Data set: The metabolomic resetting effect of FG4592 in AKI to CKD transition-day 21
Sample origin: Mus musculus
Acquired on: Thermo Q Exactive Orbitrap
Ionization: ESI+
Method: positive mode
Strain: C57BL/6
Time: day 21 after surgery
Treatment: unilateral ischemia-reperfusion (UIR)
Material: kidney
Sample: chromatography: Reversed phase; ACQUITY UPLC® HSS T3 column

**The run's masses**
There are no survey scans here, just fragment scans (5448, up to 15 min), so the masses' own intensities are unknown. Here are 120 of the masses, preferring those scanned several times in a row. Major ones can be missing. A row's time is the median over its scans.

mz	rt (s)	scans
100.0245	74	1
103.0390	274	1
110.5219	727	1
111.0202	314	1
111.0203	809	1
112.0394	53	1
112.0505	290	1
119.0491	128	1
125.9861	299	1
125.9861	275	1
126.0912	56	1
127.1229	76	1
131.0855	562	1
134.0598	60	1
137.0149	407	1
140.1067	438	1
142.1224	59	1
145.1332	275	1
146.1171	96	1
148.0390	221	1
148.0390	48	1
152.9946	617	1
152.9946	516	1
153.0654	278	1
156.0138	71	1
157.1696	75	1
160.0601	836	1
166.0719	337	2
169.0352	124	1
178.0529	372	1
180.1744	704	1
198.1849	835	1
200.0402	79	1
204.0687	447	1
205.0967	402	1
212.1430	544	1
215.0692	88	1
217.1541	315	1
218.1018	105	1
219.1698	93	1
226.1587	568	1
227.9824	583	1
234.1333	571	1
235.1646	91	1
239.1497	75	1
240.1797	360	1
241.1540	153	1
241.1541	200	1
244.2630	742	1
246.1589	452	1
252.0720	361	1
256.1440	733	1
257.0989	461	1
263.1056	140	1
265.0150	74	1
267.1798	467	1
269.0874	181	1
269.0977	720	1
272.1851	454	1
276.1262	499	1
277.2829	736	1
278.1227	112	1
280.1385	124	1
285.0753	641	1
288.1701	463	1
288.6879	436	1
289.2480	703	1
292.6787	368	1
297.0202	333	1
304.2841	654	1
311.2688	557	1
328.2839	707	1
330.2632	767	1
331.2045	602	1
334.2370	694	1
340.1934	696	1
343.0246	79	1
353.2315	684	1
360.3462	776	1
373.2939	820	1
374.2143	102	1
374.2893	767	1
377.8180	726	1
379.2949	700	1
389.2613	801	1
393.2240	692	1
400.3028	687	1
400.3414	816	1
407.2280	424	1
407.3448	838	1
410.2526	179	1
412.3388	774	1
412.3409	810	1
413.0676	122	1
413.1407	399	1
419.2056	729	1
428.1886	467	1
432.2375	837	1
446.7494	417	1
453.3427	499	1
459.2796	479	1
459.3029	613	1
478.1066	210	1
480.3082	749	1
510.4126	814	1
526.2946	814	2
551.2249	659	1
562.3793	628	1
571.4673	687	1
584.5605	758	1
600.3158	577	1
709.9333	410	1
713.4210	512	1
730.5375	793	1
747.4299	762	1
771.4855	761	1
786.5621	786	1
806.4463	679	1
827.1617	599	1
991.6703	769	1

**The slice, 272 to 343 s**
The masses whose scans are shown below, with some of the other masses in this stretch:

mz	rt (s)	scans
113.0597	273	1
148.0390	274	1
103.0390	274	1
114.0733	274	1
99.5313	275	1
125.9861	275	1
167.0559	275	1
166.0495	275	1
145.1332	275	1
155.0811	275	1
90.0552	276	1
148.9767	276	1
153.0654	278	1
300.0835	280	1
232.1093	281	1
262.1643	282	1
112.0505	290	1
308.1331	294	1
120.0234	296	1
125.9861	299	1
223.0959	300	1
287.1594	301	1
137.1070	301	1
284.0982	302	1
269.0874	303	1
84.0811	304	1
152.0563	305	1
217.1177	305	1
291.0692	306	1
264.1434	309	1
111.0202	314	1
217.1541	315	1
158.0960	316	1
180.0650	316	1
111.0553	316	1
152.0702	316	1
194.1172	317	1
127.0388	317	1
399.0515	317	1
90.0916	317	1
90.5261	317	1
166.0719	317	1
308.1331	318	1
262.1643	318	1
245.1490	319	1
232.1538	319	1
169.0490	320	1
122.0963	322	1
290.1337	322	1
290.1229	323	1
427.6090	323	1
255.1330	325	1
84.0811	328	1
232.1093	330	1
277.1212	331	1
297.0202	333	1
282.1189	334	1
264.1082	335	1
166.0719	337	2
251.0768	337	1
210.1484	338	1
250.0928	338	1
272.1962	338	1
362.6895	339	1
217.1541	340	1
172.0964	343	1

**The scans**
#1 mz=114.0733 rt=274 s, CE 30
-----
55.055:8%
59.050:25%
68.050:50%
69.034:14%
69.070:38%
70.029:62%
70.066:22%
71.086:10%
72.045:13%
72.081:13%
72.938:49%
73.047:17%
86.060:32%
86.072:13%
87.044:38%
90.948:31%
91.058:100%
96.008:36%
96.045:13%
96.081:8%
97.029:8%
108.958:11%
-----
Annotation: No confident formula. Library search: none. The spectrum may be mixed.

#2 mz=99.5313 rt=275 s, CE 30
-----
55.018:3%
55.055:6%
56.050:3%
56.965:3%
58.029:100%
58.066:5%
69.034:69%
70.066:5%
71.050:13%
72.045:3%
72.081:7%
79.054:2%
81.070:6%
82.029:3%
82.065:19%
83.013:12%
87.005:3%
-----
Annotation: No confident formula. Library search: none. The spectrum may be mixed.

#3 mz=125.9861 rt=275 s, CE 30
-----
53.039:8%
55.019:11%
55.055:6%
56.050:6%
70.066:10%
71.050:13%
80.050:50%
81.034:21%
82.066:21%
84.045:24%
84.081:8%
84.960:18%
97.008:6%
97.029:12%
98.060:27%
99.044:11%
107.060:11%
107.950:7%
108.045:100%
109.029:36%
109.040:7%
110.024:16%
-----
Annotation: No confident formula. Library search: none. The spectrum may be mixed.

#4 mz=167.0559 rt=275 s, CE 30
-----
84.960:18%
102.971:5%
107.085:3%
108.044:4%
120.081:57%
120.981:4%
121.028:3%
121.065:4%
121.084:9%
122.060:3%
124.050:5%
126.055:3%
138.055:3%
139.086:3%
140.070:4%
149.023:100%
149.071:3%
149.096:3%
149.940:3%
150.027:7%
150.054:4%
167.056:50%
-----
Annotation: Likely formula C6H6N4O2 ([M+H]+, ion C6H7N4O2+). The spectrum may be mixed.
Chance of each structure for C6H6N4O2 [M+H]+:
9-Methylxanthine, Cn1cnc2c(=O)[nH]c(=O)[nH]c21: 0.05
3-Methylxanthine, Cn1c(=O)[nH]c(=O)c2[nH]cnc21: 0.05
7-methylxanthine, Cn1cnc2nc(O)nc(O)c21: 0.04
none of these: 0.86
Peak assignments:
167.056: precursor
124.050: C5H6N3O+ loss of HNCO

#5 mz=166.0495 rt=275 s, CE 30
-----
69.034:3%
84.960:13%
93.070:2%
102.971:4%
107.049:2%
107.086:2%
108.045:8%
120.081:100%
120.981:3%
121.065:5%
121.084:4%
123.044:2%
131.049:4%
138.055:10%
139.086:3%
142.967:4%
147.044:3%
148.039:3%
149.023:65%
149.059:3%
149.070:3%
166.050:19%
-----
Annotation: Ion formula probably C8H8NO3+. The spectrum may be mixed.

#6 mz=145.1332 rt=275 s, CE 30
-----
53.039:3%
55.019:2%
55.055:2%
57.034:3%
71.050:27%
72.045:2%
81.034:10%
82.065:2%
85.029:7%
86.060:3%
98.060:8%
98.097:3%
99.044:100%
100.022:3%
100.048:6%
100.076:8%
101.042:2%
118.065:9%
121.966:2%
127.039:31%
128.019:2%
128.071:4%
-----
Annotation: Composition C7H17N2O+; not identified further. This ion alone may not settle the call. Some main peaks are unassigned, so the spectrum may be mixed. The spectrum may be mixed.

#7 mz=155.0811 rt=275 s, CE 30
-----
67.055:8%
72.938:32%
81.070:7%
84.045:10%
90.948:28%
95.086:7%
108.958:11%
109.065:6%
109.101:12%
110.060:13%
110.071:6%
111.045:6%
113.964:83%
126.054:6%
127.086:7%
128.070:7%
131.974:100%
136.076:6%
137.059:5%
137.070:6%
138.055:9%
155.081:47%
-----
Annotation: Ion formula probably C7H11N2O2+. This ion alone may not settle the call. Some main peaks are unassigned, so the spectrum may be mixed. The spectrum may be mixed.

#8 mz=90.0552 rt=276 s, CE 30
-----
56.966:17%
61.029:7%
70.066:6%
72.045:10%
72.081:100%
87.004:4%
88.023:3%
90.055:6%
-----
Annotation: Composition C3H8NO2+; not identified further. Some main peaks are unassigned, so the spectrum may be mixed. The spectrum may be mixed.

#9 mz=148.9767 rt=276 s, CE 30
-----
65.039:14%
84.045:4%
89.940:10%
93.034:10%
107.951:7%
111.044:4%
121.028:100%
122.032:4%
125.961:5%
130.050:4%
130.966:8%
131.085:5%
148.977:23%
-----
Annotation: No confident formula. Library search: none. The spectrum may be mixed.

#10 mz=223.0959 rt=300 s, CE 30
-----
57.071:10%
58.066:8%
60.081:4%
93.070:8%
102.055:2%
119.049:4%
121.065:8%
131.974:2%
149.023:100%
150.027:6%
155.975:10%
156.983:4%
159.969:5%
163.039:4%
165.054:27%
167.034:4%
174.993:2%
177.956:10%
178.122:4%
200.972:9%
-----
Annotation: Likely Diethyl phthalate, CCOC(=O)c1ccccc1C(=O)OCC or a close isomer (C12H14O4, [M+H]+). Likely class: Benzene and substituted derivatives.
Chance of each structure for C12H14O4 [M+H]+:
Diethyl phthalate, CCOC(=O)c1ccccc1C(=O)OCC: 0.43
none of these: 0.57
Peak assignments:
165.054: C9H9O3+ loss of C3H6O
163.039: C9H7O3+ loss of C3H8O
149.023: C8H5O3+ loss of C4H10O
121.065: C8H9O+ loss of C4H6O3
119.049: C8H7O+ loss of C4H8O3
93.070: C7H9+ loss of C5H6O4
57.071: C4H9+ loss of C8H6O4

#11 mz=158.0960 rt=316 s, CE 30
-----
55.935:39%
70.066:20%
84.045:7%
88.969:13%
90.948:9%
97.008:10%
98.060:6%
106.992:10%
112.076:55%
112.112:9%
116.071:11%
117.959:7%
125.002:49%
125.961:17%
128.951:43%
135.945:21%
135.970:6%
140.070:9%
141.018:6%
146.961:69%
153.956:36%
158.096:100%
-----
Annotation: Low-mass fragments fit 70.066 C4H8N+. No confident formula. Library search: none. The spectrum may be mixed.

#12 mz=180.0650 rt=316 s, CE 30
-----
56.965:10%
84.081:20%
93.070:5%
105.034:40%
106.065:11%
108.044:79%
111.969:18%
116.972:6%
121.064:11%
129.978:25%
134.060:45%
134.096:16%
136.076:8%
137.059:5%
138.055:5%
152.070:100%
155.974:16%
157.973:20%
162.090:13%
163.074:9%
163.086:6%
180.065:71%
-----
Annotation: Likely formula C9H9NO3 ([M+H]+, ion C9H10NO3+).
Chance of each structure for C9H9NO3 [M+H]+:
Hippuric acid, O=C(O)CNC(=O)c1ccccc1: 0.10
CC1C(=O)OCc2ccc(C=O)n21: 0.10
N-(3,4-dihydroxyphenyl)prop-2-enamide, C=CC(=O)Nc1ccc(O)c(O)c1: 0.04
none of these: 0.76
Peak assignments:
180.065: precursor
152.070: C8H10NO2+ loss of CO
138.055: C7H8NO2+ loss of C2H2O
137.059: C8H9O2+ loss of HNCO
136.076: C8H10NO+ loss of CO2
134.060: C8H8NO+ loss of CH2O2
121.064: C8H9O+ loss of CHNO2
108.044: C6H6NO+ loss of C3H4O2
106.065: C7H8N+ loss of C2H2O3
105.034: C7H5O+ loss of C2H5NO2
93.070: C7H9+ loss of C2HNO3

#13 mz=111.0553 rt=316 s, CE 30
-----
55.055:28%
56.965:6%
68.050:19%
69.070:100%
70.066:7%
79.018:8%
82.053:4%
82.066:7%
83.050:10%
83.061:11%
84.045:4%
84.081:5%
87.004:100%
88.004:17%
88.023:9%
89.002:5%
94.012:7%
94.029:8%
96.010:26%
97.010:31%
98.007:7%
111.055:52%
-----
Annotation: Ion formula probably C5H7N2O+. This spectrum alone may not be enough to confirm it. Some main peaks are unassigned, so the spectrum may be mixed. The spectrum may be mixed.

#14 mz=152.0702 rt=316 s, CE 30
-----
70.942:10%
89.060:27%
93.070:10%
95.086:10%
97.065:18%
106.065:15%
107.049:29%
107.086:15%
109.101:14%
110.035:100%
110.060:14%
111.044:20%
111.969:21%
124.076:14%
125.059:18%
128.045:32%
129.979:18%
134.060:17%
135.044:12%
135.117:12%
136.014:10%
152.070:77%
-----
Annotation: Composition C8H10NO2+; not identified further. The spectrum may be mixed.

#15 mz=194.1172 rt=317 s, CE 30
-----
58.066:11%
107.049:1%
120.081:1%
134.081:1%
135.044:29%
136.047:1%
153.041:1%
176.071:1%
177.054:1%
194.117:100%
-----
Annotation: [M]+ of C11H16NO2; a weak lead is (4-carboxyphenyl)methyl-trimethylazanium, C[N+](C)(C)Cc1ccc(C(=O)O)cc1 or something close to it.
Chance of each structure for C11H16NO2 [M]+:
(4-carboxyphenyl)methyl-trimethylazanium, C[N+](C)(C)Cc1ccc(C(=O)O)cc1: 0.44
(3-carboxyphenyl)methyl-trimethylazanium, C[N+](C)(C)Cc1cccc(C(=O)O)c1: 0.06
none of these: 0.50
Peak assignments:
194.117: precursor
135.044: C8H7O2+ loss of C3H9N
58.066: C3H8N+ loss of C8H8O2

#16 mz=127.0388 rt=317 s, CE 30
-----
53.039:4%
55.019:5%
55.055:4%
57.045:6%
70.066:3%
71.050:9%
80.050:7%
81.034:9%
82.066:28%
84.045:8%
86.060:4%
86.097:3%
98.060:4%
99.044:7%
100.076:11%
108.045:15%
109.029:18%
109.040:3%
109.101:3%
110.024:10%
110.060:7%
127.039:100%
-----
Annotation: Losses from the precursor: H2O to 109.029, CO to 99.044, CH2O2 to 81.034, C2H2O3 to 53.039. Low-mass fragments fit 109.029 C6H5O2+, 99.044 C5H7O2+, 81.034 C5H5O+, 71.050 C4H7O+, 57.045 C2H5N2+, 53.039 C4H5+. No confident formula. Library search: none.

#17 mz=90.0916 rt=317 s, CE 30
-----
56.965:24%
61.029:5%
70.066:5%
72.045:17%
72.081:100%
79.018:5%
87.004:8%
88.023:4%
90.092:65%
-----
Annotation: [M+H]+ of C4H11NO; best candidate, uncertain: Dimethylethanolamine, CN(C)CCO. Likely class: Organonitrogen compounds. The spectrum may be mixed.
Chance of each structure for C4H11NO [M+H]+:
Dimethylethanolamine, CN(C)CCO: 0.57
none of these: 0.43
Peak assignments:
90.092: precursor
72.081: C4H10N+ loss of H2O

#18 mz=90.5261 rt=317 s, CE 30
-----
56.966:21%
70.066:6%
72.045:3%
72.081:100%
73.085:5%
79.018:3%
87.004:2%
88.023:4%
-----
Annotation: No confident formula. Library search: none. The spectrum may be mixed.

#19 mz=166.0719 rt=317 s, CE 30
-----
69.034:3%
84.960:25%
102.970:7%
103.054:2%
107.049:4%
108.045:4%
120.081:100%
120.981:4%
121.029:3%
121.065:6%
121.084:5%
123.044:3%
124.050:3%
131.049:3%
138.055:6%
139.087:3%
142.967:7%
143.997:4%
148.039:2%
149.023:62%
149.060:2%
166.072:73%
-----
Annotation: Ion formula probably C6H8N5O+. This spectrum alone may not be enough to confirm it. Some main peaks are unassigned, so the spectrum may be mixed. The spectrum may be mixed.

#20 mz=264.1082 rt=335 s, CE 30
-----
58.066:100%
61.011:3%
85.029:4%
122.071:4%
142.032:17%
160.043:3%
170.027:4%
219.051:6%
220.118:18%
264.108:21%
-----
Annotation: Composition C11H14N5O3+; not identified further. This ion alone may not settle the call.
Peak assignments:
264.108: precursor
219.051: C9H7N4O3+ loss of C2H7N
58.066: C3H8N+

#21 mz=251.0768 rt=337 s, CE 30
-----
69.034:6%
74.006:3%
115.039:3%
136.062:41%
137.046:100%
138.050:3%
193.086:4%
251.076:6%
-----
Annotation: Likely formula C10H10N4O4 ([M+H]+, ion C10H11N4O4+).
Chance of each structure:
O=c1[nH]cnc2c1ncn2C1OC(CO)=CC1O as [M+H]+: 0.10
O=c1[nH]cnc2c1ncn2C1C=C(O)C(CO)O1 as [M+H]+ (in silico): 0.05
Inosine, O=c1nc[nH]c2c1ncn2C1OC(CO)C(O)C1O as [M+H-H2O]+: 0.03
none of these: 0.82
Peak assignments:
251.076: precursor
137.046: C5H5N4O+ loss of C5H6O3
69.034: C4H5O+ loss of C6H6N4O3

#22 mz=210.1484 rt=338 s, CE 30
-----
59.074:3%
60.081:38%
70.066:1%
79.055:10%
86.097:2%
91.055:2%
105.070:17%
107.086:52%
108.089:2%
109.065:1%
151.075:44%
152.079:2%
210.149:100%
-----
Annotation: Composition C12H20NO2+; not identified further.
Peak assignments:
210.149: precursor
151.075: C9H11O2+ loss of C3H9N
107.086: C8H11+ loss of C4H9NO2
105.070: C8H9+ loss of C4H11NO2
79.055: C6H7+ loss of C6H13NO2
60.081: C3H10N+ loss of C9H10O2

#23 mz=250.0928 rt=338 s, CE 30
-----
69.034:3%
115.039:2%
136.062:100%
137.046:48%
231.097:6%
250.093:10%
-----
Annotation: Composition C10H12N5O3+; not identified further. This ion alone may not settle the call.
Peak assignments:
250.093: precursor
137.046: C5H5N4O+ loss of C5H7NO2
136.062: C5H6N5+ loss of C5H6O3

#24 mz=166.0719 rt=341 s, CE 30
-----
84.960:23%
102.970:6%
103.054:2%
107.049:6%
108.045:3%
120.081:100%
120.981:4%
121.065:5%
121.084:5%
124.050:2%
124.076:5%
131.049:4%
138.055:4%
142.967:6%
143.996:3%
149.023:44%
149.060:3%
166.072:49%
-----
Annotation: Ion formula probably C6H8N5O+. This spectrum alone may not be enough to confirm it. Some main peaks are unassigned, so the spectrum may be mixed. The spectrum may be mixed.

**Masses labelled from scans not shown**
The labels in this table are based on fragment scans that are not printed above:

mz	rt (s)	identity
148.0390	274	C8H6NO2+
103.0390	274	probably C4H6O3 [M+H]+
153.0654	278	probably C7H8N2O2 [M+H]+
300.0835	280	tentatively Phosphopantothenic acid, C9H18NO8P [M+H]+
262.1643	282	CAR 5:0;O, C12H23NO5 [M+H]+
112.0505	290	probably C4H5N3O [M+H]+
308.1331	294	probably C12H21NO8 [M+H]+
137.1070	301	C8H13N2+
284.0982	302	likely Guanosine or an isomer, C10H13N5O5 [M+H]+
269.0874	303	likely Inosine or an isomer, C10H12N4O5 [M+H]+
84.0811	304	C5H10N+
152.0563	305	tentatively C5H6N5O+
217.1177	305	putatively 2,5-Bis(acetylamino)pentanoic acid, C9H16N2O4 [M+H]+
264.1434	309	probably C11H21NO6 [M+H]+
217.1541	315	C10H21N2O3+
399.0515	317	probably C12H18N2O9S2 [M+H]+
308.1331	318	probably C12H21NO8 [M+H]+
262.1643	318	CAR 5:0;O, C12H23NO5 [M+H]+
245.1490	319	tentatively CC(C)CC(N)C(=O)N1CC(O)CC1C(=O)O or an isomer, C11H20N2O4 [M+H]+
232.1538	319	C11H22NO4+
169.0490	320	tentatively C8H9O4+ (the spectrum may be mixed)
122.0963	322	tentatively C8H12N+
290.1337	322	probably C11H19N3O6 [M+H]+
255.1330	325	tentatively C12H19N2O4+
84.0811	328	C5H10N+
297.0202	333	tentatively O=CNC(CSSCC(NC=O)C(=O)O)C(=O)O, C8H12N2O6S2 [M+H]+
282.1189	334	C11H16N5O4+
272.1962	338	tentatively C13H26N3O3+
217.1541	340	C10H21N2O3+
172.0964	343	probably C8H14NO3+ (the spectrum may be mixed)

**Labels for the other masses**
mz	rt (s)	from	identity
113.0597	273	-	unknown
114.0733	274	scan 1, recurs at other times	unknown (perhaps background, or a peak's tail)
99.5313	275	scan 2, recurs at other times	unknown (perhaps background, or a peak's tail)
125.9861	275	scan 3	unknown
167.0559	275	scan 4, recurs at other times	probably C6H6N4O2 [M+H]+ (the spectrum may be mixed) (perhaps background, or a peak's tail)
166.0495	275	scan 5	tentatively C8H8NO3+ (the spectrum may be mixed)
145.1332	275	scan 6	probably C7H17N2O+ (the spectrum may be mixed)
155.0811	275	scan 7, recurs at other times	tentatively C7H11N2O2+ (the spectrum may be mixed) (perhaps background, or a peak's tail)
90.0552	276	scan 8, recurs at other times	probably C3H8NO2+ (the spectrum may be mixed) (perhaps background, or a peak's tail)
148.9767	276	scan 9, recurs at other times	unknown (perhaps background, or a peak's tail)
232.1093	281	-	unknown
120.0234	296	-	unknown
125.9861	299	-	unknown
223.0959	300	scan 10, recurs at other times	likely Diethyl phthalate or an isomer, C12H14O4 [M+H]+, usually a lab contaminant (perhaps background, or a peak's tail)
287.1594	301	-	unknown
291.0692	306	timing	probably [M+Na]+ of the molecule that gives 269.0874 (likely Inosine or an isomer)
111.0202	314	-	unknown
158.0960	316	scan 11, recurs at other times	unknown (perhaps background, or a peak's tail)
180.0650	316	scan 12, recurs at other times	probably C9H9NO3 [M+H]+ (perhaps background, or a peak's tail)
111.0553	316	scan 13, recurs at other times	tentatively C5H7N2O+ (the spectrum may be mixed) (perhaps background, or a peak's tail)
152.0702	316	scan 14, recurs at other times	probably C8H10NO2+ (the spectrum may be mixed) (perhaps background, or a peak's tail)
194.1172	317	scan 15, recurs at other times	tentatively (4-carboxyphenyl)methyl-trimethylazanium or an isomer, C11H16NO2 [M]+, usually a lab contaminant (perhaps background, or a peak's tail)
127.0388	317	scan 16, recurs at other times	unknown (perhaps background, or a peak's tail)
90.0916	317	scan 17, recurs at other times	tentatively Dimethylethanolamine, C4H11NO [M+H]+ (the spectrum may be mixed) (perhaps background, or a peak's tail)
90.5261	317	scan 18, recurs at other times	unknown (perhaps background, or a peak's tail)
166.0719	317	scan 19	tentatively C6H8N5O+ (the spectrum may be mixed)
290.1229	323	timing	probably [M+H-H2O]+ of the molecule that gives 308.1331 (C12H21NO8)
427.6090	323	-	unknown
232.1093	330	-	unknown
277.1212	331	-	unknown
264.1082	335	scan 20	probably C11H14N5O3+
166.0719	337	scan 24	tentatively C6H8N5O+ (the spectrum may be mixed)
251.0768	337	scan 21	probably C10H10N4O4 [M+H]+
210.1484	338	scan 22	C12H20NO2+
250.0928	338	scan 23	probably C10H12N5O3+
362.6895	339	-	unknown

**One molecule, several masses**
- At 303 s, 2 masses probably come from one molecule, likely Inosine or an isomer (C10H12N4O5): 269.0874 [M+H]+ and 291.0692 [M+Na]+.
- At 318 s, 2 masses probably come from one molecule, C12H21NO8: 308.1331 [M+H]+ and 290.1229 [M+H-H2O]+.